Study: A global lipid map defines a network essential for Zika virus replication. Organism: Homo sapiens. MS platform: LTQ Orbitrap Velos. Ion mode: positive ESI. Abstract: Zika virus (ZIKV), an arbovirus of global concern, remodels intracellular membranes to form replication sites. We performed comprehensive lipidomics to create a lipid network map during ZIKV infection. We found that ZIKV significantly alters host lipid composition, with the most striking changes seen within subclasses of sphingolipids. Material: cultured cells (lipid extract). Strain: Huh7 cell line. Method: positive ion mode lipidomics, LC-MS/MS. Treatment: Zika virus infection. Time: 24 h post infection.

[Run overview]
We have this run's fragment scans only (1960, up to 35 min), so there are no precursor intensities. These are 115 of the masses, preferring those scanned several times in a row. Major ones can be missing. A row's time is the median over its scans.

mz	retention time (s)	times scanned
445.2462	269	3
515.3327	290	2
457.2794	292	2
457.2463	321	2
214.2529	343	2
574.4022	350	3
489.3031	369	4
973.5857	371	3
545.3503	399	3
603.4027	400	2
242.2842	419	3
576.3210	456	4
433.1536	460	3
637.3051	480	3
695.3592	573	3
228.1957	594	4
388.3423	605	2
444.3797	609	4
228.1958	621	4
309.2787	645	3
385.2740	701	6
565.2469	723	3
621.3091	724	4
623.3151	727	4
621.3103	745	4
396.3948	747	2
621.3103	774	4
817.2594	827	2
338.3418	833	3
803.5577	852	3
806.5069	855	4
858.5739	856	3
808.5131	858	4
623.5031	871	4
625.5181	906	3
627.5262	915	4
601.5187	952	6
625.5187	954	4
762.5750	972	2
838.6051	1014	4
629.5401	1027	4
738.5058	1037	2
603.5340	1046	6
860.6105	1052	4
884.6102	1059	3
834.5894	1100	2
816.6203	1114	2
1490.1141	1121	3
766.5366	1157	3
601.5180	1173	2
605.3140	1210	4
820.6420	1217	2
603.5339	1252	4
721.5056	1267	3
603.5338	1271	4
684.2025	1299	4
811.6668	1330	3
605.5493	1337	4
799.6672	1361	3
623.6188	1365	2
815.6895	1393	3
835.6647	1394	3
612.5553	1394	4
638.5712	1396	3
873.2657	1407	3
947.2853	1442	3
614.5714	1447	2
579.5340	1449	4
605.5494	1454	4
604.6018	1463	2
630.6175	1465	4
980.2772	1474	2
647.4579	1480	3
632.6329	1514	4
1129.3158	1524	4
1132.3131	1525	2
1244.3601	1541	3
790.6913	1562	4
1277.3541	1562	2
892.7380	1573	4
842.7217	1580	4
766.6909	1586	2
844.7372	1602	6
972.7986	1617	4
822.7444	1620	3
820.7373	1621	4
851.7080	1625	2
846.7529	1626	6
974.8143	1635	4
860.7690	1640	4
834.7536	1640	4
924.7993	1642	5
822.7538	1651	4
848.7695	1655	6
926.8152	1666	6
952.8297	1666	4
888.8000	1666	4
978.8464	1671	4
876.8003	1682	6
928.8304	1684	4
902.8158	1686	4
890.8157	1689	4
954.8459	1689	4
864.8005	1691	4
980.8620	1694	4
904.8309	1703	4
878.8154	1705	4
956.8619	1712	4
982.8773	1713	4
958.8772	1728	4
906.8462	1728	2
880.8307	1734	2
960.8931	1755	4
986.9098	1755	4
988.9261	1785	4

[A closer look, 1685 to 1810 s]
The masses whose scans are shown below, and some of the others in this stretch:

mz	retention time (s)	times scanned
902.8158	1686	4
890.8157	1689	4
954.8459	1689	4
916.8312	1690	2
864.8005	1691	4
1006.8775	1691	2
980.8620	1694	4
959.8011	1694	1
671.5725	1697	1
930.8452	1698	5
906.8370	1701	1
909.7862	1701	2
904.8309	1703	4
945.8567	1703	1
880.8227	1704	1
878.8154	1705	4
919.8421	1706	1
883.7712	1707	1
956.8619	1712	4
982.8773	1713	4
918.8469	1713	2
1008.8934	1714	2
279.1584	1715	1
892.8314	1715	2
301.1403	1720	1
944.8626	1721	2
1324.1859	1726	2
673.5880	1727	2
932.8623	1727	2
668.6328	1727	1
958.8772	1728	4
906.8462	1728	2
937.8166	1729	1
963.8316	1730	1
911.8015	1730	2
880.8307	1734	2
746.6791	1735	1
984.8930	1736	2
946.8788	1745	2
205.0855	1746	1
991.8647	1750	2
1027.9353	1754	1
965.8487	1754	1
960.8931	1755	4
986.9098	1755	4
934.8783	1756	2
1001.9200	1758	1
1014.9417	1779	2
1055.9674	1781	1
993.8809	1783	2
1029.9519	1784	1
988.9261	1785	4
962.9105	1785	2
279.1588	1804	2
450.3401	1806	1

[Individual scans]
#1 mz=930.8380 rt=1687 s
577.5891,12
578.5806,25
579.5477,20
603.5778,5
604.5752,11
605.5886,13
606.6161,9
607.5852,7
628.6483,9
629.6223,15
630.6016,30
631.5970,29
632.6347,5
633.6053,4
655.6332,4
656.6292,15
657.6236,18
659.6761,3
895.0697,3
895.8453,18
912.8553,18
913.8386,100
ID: The ion is C59H110NO6+. What was isolated is the M+2 isotope of that ion.

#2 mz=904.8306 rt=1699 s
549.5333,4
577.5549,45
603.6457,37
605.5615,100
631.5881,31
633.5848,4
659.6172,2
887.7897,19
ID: The ion is C57H110NO6+. A better scan would help confirm this.

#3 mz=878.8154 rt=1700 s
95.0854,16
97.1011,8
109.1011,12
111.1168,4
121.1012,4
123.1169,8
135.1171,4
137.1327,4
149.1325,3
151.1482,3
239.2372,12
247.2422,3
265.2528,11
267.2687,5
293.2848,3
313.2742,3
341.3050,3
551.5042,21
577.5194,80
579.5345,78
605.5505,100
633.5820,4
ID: Lipid: TG 52:1 (C55H104O6, [M+NH4]+).
Annotated peaks:
  m/z 605.5505 C39H73O4+
  m/z 579.5345 C37H71O4+
  m/z 577.5194 C37H69O4+
  m/z 551.5042 C35H67O4+
  m/z 267.2687 C18H35O+
  m/z 265.2528 C18H33O+
  m/z 239.2372 C16H31O+
  m/z 137.1327 C10H17+
  m/z 123.1169 C9H15+
  m/z 111.1168 C8H15+
  m/z 109.1011 C8H13+
  m/z 97.1011 C7H13+
  m/z 95.0854 C7H11+

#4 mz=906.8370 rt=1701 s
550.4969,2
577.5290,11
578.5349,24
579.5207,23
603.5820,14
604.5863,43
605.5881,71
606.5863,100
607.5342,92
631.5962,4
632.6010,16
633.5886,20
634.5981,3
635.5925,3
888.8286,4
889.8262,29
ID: Ion formula probably C57H110NO6+. What was isolated is the M+2 isotope of that ion.

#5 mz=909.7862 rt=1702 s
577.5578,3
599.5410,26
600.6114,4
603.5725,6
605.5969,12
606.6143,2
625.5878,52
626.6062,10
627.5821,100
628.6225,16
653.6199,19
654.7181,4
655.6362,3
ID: The ion is C57H106NaO6+. A better scan would help confirm this.

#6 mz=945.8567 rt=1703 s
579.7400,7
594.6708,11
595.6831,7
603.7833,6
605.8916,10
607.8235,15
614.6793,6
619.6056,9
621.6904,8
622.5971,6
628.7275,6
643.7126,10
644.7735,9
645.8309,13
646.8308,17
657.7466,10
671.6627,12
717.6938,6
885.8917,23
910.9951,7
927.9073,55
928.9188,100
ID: Ion formula probably C59H113N2O6+. This ion alone may not settle the call. Much of the strong signal is not assigned to this ion.

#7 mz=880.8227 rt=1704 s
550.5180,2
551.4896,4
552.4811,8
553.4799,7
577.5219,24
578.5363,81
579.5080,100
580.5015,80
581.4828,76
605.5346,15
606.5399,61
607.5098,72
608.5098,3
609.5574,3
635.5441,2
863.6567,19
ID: The ion is C55H108NO6+. What was isolated is the M+2 isotope of that ion.

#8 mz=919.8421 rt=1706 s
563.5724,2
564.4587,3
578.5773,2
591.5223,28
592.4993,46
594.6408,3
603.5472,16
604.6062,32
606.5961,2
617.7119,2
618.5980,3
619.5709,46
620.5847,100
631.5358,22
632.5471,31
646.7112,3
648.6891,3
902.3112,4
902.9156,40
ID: The ion is C57H111N2O6+. This ion alone may not settle the call.

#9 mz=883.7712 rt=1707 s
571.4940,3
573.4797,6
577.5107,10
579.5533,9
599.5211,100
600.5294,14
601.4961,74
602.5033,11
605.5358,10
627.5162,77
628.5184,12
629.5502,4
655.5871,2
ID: Comes out with scan 3, and the two masses fit one molecule, C55H104O6, as [M+NH4]+ there and [M+Na]+ here. So this ion is probably C55H104NaO6+.

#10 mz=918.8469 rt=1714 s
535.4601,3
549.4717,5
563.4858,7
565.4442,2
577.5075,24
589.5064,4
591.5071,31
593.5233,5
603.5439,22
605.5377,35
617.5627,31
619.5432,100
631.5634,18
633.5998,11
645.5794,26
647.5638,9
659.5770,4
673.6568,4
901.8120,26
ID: The ion is C58H112NO6+.

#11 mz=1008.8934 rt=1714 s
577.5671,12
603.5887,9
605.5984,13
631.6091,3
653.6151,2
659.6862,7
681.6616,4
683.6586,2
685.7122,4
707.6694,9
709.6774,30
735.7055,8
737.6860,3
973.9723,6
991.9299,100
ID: Ion formula probably C65H118NO6+. Much of the strong signal is not assigned to this ion.

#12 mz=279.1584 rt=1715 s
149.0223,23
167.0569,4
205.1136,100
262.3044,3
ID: Ion formula probably C16H23O4+. This ion alone may not settle the call. Much of the strong signal is not assigned to this ion.

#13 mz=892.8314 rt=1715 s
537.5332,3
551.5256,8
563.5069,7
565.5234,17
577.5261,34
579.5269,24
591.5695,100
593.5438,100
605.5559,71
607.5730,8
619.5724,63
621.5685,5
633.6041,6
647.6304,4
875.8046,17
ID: The ion is C56H110NO6+. A better scan would help confirm this.

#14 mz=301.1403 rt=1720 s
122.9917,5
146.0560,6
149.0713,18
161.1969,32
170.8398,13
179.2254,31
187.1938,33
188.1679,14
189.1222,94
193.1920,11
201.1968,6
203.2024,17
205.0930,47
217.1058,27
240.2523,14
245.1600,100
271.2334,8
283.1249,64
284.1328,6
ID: Ion formula probably C16H22NaO4+. A better scan would help confirm this.

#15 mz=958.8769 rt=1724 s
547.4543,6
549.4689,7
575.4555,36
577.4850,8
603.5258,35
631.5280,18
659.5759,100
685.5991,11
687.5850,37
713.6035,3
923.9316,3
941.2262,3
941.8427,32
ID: The ion is C61H116NO6+.

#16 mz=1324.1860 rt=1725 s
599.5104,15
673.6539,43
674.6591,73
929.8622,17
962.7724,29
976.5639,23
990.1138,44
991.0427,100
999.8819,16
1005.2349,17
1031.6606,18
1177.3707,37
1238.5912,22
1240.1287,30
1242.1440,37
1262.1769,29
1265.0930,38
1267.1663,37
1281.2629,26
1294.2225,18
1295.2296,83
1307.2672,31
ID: The ion is C90H156NaO4+. This ion alone may not settle the call.

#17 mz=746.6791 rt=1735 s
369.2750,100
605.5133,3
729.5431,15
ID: Ion formula probably C51H88NO2+. A better scan would help confirm this. Much of the strong signal is not assigned to this ion.

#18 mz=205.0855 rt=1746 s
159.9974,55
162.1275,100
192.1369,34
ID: Ion formula probably C12H13O3+.

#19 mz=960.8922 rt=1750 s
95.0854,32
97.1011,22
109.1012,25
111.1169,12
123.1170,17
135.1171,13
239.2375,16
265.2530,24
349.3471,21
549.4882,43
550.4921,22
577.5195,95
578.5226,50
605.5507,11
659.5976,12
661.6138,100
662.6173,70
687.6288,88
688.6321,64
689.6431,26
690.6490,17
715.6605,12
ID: triacylglycerol; TG 58:2; C61H114O6; [M+NH4]+.
Annotated peaks:
  m/z 715.6605 C47H87O4+
  m/z 689.6431 C45H85O4+
  m/z 687.6288 C45H83O4+
  m/z 661.6138 C43H81O4+
  m/z 659.5976 C43H79O4+
  m/z 605.5507 C39H73O4+
  m/z 577.5195 C37H69O4+
  m/z 549.4882 C35H65O4+
  m/z 349.3471 C24H45O+
  m/z 265.2530 C18H33O+
  m/z 239.2375 C16H31O+
  m/z 135.1171 C10H15+
  m/z 123.1170 C9H15+
  m/z 111.1169 C8H15+
  m/z 109.1012 C8H13+
  m/z 97.1011 C7H13+
  m/z 95.0854 C7H11+

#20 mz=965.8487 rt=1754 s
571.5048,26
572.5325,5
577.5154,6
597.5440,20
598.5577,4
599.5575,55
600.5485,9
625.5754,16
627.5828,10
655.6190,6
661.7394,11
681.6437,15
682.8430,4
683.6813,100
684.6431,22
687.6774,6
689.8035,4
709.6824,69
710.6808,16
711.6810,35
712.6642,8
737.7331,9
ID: Comes out with scan 19, and the two masses fit one molecule, C61H114O6, as [M+NH4]+ there and [M+Na]+ here. From this scan alone: Ion formula probably C63H113O6+. This ion alone may not settle the call.

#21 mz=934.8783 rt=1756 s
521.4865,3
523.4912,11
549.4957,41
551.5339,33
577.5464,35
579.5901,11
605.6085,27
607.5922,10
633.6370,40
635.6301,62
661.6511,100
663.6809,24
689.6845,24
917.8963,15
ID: The ion is C59H116NO6+.

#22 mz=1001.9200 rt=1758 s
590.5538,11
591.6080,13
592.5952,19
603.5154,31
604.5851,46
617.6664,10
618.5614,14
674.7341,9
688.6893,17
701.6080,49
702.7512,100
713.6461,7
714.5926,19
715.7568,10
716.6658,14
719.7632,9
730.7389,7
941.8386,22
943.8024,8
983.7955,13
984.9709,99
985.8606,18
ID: The ion is C63H121N2O6+. This ion alone may not settle the call.

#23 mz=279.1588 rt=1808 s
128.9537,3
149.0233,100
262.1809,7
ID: Ion C16H23O4+, likely [M+H]+ of C16H22O4; structure open. Estimated probability 0.98. Likely class: Benzene and substituted derivatives.
Annotated peaks:
  m/z 149.0233 C8H5O3+

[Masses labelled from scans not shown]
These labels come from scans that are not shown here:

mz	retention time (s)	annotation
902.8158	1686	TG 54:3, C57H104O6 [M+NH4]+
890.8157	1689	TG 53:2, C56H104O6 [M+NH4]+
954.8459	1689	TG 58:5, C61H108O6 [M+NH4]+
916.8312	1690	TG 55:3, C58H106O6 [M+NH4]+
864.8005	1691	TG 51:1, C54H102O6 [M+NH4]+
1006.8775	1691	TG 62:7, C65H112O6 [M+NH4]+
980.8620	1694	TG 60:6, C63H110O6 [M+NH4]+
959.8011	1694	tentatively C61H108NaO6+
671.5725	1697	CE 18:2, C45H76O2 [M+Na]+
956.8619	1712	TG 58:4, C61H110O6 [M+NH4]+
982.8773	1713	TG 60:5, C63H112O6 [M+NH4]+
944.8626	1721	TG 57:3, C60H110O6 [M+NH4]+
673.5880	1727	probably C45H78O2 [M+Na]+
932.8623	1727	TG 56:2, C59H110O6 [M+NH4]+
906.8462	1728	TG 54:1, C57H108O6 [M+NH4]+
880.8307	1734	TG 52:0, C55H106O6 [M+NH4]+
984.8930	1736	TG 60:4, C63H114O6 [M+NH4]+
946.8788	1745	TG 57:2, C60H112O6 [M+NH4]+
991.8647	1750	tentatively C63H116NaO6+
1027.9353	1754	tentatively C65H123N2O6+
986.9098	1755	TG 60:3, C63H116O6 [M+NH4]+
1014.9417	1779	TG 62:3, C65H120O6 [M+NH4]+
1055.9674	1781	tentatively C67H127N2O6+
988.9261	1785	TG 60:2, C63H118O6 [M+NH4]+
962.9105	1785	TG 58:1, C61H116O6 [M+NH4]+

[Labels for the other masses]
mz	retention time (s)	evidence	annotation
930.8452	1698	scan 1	perhaps an isotope peak of C59H110NO6+
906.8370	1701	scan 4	perhaps an isotope peak of C57H110NO6+
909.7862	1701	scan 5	probably C57H106NaO6+
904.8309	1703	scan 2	probably C57H110NO6+
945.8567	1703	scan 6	tentatively C59H113N2O6+ (the spectrum may be mixed)
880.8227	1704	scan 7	perhaps an isotope peak of C55H108NO6+
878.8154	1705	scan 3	TG 52:1, C55H104O6 [M+NH4]+
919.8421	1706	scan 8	probably C57H111N2O6+
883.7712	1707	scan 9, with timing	probably [M+Na]+ of the molecule that gives 878.8154 (TG 52:1)
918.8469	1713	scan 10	probably C58H112NO6+
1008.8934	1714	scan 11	tentatively C65H118NO6+ (the spectrum may be mixed)
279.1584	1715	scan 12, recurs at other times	tentatively C16H23O4+ (the spectrum may be mixed) (perhaps background, or a peak's tail)
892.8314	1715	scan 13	probably C56H110NO6+
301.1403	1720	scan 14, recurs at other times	tentatively C16H22NaO4+ (perhaps background, or a peak's tail)
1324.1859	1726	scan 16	probably C90H156NaO4+
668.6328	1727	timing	probably [M+NH4]+ of the molecule that gives 673.5880 (C45H78O2)
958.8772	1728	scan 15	probably C61H116NO6+
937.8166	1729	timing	probably [M+Na]+ of the molecule that gives 932.8623 (TG 56:2)
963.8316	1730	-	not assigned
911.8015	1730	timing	probably [M+Na]+ of the molecule that gives 906.8462 (TG 54:1)
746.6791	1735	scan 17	tentatively C51H88NO2+ (the spectrum may be mixed)
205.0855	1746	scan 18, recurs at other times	tentatively C12H13O3+ (perhaps background, or a peak's tail)
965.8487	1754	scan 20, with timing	tentatively C63H113O6+, though it may just be [M+Na]+ of the molecule that gives 960.8931 (TG 58:2)
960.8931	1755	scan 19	TG 58:2, C61H114O6 [M+NH4]+
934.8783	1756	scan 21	probably C59H116NO6+
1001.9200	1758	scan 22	probably C63H121N2O6+
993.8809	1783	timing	probably [M+Na]+ of the molecule that gives 988.9261 (TG 60:2)
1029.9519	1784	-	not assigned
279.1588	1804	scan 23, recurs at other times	probably C16H22O4 [M+H]+ (perhaps background, or a peak's tail)
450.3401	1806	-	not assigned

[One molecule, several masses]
- At 1705 s, 2 masses probably come from one molecule, TG 52:1 (C55H104O6): 878.8154 [M+NH4]+ and 883.7712 [M+Na]+.
- At 1727 s, 2 masses probably come from one molecule, C45H78O2: 673.5880 [M+Na]+ and 668.6328 [M+NH4]+.
- At 1727 s, 2 masses probably come from one molecule, TG 56:2 (C59H110O6): 932.8623 [M+NH4]+ and 937.8166 [M+Na]+.
- At 1728 s, 2 masses probably come from one molecule, TG 54:1 (C57H108O6): 906.8462 [M+NH4]+ and 911.8015 [M+Na]+.
- At 1785 s, 2 masses probably come from one molecule, TG 60:2 (C63H118O6): 988.9261 [M+NH4]+ and 993.8809 [M+Na]+.